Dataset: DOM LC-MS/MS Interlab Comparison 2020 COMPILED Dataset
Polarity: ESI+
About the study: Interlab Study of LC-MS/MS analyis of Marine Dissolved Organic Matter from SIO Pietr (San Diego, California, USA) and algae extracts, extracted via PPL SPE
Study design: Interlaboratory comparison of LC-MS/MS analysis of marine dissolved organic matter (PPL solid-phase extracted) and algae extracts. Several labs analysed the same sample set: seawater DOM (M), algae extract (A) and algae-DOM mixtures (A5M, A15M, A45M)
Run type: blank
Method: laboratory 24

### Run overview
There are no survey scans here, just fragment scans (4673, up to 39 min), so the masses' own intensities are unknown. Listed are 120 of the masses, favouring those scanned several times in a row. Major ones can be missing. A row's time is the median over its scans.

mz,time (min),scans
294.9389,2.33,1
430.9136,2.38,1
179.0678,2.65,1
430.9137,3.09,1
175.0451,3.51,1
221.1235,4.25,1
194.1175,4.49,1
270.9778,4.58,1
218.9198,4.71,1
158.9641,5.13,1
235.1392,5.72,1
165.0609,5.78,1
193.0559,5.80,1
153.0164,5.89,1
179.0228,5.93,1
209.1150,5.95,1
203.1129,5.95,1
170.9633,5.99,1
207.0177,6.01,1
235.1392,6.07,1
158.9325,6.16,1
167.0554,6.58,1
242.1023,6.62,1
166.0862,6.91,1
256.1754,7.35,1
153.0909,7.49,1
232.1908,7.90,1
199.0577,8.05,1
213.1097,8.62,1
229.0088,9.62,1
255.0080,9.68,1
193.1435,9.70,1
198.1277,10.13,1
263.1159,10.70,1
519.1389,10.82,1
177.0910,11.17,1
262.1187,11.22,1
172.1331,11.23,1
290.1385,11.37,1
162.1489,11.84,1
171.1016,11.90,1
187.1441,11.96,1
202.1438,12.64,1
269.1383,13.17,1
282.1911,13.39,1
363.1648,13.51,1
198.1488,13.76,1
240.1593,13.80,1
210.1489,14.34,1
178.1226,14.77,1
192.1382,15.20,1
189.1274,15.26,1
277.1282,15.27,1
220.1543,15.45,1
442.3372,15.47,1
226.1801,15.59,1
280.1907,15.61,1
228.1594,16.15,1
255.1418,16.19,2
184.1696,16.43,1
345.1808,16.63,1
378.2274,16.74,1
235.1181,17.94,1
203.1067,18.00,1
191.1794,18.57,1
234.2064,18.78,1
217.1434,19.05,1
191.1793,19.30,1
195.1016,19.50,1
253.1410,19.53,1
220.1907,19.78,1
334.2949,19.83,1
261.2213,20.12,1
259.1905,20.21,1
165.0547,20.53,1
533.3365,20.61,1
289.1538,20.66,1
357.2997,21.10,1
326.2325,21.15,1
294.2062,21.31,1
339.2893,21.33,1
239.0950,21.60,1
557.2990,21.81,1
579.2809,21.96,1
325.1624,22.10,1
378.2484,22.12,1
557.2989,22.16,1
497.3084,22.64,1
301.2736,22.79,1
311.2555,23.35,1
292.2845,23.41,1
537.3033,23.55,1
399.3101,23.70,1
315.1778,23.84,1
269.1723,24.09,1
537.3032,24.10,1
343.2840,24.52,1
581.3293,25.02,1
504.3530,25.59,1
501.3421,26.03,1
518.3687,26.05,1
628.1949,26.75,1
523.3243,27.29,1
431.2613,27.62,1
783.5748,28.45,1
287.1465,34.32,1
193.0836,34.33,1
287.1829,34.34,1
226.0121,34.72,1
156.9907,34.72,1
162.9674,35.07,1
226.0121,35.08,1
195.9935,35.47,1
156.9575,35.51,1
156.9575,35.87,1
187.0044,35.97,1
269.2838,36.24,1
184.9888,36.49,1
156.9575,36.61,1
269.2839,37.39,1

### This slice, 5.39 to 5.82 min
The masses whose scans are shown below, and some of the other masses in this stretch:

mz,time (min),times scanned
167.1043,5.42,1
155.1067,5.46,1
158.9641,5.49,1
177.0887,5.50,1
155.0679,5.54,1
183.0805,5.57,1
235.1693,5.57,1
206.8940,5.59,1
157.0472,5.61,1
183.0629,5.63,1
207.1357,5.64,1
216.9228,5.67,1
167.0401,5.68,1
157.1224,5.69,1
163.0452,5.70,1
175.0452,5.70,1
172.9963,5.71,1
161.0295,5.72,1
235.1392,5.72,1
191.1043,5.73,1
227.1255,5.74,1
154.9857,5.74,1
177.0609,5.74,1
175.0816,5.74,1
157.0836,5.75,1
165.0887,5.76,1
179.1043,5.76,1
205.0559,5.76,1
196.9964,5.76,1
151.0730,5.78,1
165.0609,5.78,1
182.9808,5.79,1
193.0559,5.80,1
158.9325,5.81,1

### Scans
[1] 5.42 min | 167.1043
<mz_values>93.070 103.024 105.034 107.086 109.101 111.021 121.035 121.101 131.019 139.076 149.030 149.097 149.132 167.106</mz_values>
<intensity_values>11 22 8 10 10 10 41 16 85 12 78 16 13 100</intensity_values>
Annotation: Fragments with one fitting formula: 93.070 C7H9+. Formula: undetermined. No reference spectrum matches.

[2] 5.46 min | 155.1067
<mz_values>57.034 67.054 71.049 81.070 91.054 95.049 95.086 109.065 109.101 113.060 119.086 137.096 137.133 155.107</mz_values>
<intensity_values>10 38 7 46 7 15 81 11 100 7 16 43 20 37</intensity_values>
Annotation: C9H15O2+; most likely C9H14O2 as [M+H]+. No structure assigned.
Structure candidates for C9H14O2 [M+H]+, most likely first:
5-pent-1-enyloxolan-2-one, CCCC=CC1CCC(=O)O1 (0.17)
none of these (0.83)
Peak formulas, by exact mass:
m/z 57.034 C3H5O+
m/z 67.054 C5H7+
m/z 71.049 C4H7O+
m/z 81.070 C6H9+
m/z 91.054 C7H7+
m/z 95.049 C6H7O+
m/z 95.086 C7H11+
m/z 109.065 C7H9O+
m/z 109.101 C8H13+
m/z 113.060 C6H9O2+
m/z 119.086 C9H11+
m/z 137.096 C9H13O+
m/z 155.107 C9H15O2+ precursor

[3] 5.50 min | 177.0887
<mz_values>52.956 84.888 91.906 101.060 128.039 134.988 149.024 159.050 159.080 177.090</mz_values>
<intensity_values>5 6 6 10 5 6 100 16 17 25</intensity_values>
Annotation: Ion formula C9H14NaO2+; adduct and structure open. Another ion of the same compound would help confirm this.

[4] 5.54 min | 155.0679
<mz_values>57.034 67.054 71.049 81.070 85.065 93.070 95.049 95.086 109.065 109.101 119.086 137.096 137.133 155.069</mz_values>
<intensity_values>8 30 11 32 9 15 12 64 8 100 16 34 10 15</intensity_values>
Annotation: Ion formula probably C6H12NaO3+. Much of the strong signal is not assigned to this ion.

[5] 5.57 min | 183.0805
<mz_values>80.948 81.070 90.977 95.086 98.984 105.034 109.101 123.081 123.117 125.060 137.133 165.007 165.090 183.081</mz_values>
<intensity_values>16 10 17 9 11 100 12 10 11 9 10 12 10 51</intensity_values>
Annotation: Ion formula C13H11O+; adduct and structure open. A better scan would help confirm this.

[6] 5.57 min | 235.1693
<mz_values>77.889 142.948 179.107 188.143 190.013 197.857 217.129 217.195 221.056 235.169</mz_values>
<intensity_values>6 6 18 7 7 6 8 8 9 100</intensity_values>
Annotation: C15H23O2+; most likely C15H22O2 as [M+H]+. No structure assigned.

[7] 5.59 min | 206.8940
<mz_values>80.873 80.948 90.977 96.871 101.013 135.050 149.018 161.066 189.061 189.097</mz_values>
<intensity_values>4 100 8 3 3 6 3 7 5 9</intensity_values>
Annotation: Likely salt cluster ion: CHO2Cl2Na4+.

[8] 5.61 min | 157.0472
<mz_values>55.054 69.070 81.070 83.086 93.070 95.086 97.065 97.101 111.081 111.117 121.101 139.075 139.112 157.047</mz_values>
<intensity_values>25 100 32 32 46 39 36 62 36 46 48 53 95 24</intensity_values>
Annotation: Ion formula probably C5H10NaO4+. Much of the strong signal is not assigned to this ion.

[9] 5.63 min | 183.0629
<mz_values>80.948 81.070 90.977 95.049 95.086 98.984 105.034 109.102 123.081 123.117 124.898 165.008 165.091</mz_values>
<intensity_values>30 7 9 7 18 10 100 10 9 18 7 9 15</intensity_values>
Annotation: Ion formula probably C7H12NaO4+.
Structure candidates for C7H12O4 [M+Na]+, most likely first:
3,3-Dimethylglutaric acid, CC(C)(CC(=O)O)CC(=O)O (0.08)
2,2-dimethylglutaric acid, CC(C)(CCC(=O)O)C(=O)O (0.06)
none of these (0.86)
Peak formulas, by exact mass:
m/z 81.070 C6H9+
m/z 95.049 C6H7O+
m/z 105.034 C7H5O+

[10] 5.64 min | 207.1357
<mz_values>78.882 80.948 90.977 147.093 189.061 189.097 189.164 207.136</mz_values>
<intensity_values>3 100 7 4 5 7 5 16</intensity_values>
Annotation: Ion formula C11H20NaO2+; adduct and structure open. Another ion of the same compound would help confirm this. Much of the strong signal is not assigned to this ion.

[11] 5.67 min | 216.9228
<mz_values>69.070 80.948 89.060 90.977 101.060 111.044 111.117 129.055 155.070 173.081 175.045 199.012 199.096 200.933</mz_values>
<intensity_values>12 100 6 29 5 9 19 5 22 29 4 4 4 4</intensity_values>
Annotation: Likely salt cluster ion: C2H2O4ClNa4+.

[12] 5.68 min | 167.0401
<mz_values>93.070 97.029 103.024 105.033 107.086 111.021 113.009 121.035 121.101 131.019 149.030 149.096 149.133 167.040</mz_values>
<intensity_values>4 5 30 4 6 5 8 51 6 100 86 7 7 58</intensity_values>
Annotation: Neutral losses: H2O to 149.030, 2 H2O to 131.019, CH2O2 to 121.035, CH2O2 + H2O to 103.024. Formula: undetermined. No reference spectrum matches.

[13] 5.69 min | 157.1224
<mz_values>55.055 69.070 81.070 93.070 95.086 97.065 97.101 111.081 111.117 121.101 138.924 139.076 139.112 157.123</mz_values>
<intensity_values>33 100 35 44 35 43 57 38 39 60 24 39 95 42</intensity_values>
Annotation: C9H17O2+; most likely C9H16O2 as [M+H]+. No structure assigned.
Structure candidates for C9H16O2 [M+H]+, most likely first:
Hept-trans-2-en-1-yl acetate, CCCCC=CCOC(C)=O (0.03)
hex-2-en-1-yl propanoate, CCCC=CCOC(=O)CC (0.03)
Delta-nonalactone, CCCCC1CCCC(=O)O1 (0.03)
Allyl hexanoate, C=CCOC(=O)CCCCC (0.03)
none of these (0.88)
Peak formulas, by exact mass:
m/z 55.055 C4H7+
m/z 69.070 C5H9+
m/z 81.070 C6H9+
m/z 93.070 C7H9+
m/z 95.086 C7H11+
m/z 97.065 C6H9O+
m/z 97.101 C7H13+
m/z 111.081 C7H11O+
m/z 111.117 C8H15+
m/z 121.101 C9H13+
m/z 139.112 C9H15O+
m/z 157.123 C9H17O2+ precursor

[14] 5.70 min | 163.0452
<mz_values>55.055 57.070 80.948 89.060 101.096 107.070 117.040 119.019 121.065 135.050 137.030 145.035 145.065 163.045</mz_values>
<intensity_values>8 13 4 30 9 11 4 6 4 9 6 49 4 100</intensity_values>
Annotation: Neutral losses: H2O to 145.035, CO to 135.050. Formula: undetermined. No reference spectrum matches.

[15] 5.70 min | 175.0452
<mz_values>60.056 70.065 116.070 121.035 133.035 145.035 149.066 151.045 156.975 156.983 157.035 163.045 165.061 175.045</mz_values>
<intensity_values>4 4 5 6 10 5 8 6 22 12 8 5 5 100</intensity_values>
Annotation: Neutral losses: H2O to 157.035, CH2O to 145.035, C2H2O to 133.035. Formula: undetermined. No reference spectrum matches.

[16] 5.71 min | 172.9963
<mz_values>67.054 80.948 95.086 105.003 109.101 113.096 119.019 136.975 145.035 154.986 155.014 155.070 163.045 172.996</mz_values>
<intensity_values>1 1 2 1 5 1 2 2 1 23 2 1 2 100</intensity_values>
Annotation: Neutral losses: H2O to 154.986. Formula: undetermined. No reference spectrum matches.

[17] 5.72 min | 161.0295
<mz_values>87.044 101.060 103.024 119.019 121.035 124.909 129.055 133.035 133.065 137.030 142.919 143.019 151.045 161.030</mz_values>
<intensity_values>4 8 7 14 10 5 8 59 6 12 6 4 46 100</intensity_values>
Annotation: Neutral losses: CO to 133.035, C2H2O to 119.019. Formula: undetermined. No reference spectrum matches.

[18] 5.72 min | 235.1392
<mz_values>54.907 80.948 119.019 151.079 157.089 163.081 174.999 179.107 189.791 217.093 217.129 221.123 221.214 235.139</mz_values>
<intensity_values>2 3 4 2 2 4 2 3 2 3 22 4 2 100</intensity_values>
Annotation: Neutral losses: H2O to 217.129. Formula: undetermined. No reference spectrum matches.

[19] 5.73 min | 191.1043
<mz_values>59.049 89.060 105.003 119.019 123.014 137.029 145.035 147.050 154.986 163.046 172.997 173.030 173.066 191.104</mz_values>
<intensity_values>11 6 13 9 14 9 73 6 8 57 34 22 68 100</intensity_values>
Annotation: Ion formula probably C10H16NaO2+. A better scan would help confirm this.

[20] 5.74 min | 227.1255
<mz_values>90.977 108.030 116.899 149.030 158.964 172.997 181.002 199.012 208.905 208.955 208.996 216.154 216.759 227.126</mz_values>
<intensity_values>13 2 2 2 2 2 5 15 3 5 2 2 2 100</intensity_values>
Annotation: Ion formula probably C10H20NaO4+. A better scan would help confirm this.

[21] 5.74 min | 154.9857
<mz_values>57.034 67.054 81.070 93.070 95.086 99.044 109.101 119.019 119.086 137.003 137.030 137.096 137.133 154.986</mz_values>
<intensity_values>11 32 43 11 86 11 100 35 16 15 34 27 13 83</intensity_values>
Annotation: Formula: undetermined. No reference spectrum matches.

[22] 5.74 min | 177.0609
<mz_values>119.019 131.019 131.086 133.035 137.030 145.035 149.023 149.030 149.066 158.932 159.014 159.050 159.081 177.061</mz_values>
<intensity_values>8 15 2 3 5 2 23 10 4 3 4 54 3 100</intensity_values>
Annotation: Neutral losses: H2O to 159.050, C2H4 to 149.030, C2H6O to 131.019. Formula: undetermined. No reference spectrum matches.

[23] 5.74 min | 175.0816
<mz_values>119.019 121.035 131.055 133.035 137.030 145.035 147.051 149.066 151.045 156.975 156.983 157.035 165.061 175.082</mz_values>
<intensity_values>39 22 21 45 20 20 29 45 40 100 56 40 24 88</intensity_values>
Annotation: Neutral losses: C2H4 to 147.051, C3H6 to 133.035, C4H8 to 119.019. Formula: undetermined. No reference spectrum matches.

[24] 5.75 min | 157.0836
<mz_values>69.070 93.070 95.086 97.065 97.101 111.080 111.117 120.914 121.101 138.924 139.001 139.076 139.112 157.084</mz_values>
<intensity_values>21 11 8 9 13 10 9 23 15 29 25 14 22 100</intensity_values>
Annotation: Ion formula probably C6H14NaO3+. A better scan would help confirm this.

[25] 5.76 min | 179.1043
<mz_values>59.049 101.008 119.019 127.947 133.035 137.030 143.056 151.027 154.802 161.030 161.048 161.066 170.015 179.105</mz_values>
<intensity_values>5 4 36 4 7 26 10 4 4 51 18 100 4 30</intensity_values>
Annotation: Ion formula C9H16NaO2+; adduct and structure open. Another ion of the same compound would help confirm this.

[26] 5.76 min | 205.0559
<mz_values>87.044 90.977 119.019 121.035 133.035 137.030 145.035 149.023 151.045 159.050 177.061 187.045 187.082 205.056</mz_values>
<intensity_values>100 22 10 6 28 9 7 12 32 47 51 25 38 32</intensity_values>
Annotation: Neutral losses: H2O to 187.045, CO to 177.061, CH2O2 to 159.050. Formula: undetermined. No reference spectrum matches.

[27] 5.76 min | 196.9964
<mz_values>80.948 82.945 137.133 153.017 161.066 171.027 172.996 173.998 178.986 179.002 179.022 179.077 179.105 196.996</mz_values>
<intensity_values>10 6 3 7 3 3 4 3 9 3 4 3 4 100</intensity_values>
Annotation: Neutral losses: H2O to 178.986. Formula: undetermined. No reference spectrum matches.

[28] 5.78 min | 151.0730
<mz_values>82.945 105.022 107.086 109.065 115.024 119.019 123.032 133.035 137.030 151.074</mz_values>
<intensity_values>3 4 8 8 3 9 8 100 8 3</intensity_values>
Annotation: Fragments with one fitting formula: 109.065 C7H9O+. Formula: undetermined. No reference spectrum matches.

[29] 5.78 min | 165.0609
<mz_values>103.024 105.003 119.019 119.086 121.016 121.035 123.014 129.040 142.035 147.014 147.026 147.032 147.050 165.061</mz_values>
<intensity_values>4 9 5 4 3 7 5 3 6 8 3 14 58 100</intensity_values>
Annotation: Neutral losses: H2O to 147.050. Fragments with one fitting formula: 119.086 C9H11+. Formula: undetermined. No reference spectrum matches.

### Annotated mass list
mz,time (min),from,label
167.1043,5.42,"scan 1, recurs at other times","unlabelled (perhaps background, or a peak's tail)"
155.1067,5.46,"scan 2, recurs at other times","probably C9H14O2 [M+H]+ (perhaps background, or a peak's tail)"
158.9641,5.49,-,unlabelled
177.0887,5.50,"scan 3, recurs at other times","probably C9H14NaO2+ (perhaps background, or a peak's tail)"
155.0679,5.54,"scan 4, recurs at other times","tentatively C6H12NaO3+ (the spectrum may be mixed) (perhaps background, or a peak's tail)"
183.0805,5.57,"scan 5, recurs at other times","probably C13H11O+ (perhaps background, or a peak's tail)"
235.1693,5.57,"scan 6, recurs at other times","probably C15H22O2 [M+H]+ (perhaps background, or a peak's tail)"
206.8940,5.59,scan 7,probably a salt cluster ion
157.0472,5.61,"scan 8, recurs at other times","tentatively C5H10NaO4+ (the spectrum may be mixed) (perhaps background, or a peak's tail)"
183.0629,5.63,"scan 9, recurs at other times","tentatively C7H12NaO4+ (perhaps background, or a peak's tail)"
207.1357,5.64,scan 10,probably C11H20NaO2+ (the spectrum may be mixed)
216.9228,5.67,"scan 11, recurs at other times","probably a salt cluster ion (perhaps background, or a peak's tail)"
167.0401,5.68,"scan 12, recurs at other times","unlabelled (perhaps background, or a peak's tail)"
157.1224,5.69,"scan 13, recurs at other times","probably C9H16O2 [M+H]+ (perhaps background, or a peak's tail)"
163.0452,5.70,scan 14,unlabelled
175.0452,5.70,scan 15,unlabelled
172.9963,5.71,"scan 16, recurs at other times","unlabelled (perhaps background, or a peak's tail)"
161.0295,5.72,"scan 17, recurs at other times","unlabelled (perhaps background, or a peak's tail)"
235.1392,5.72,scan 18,unlabelled
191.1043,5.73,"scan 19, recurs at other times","tentatively C10H16NaO2+ (perhaps background, or a peak's tail)"
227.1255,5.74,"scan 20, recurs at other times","tentatively C10H20NaO4+ (perhaps background, or a peak's tail)"
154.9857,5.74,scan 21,unlabelled
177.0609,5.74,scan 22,unlabelled
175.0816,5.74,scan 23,unlabelled
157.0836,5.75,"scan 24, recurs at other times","tentatively C6H14NaO3+ (perhaps background, or a peak's tail)"
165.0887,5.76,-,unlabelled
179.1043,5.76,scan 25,probably C9H16NaO2+
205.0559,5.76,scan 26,unlabelled
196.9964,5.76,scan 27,unlabelled
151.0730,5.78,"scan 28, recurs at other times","unlabelled (perhaps background, or a peak's tail)"
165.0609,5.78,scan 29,unlabelled
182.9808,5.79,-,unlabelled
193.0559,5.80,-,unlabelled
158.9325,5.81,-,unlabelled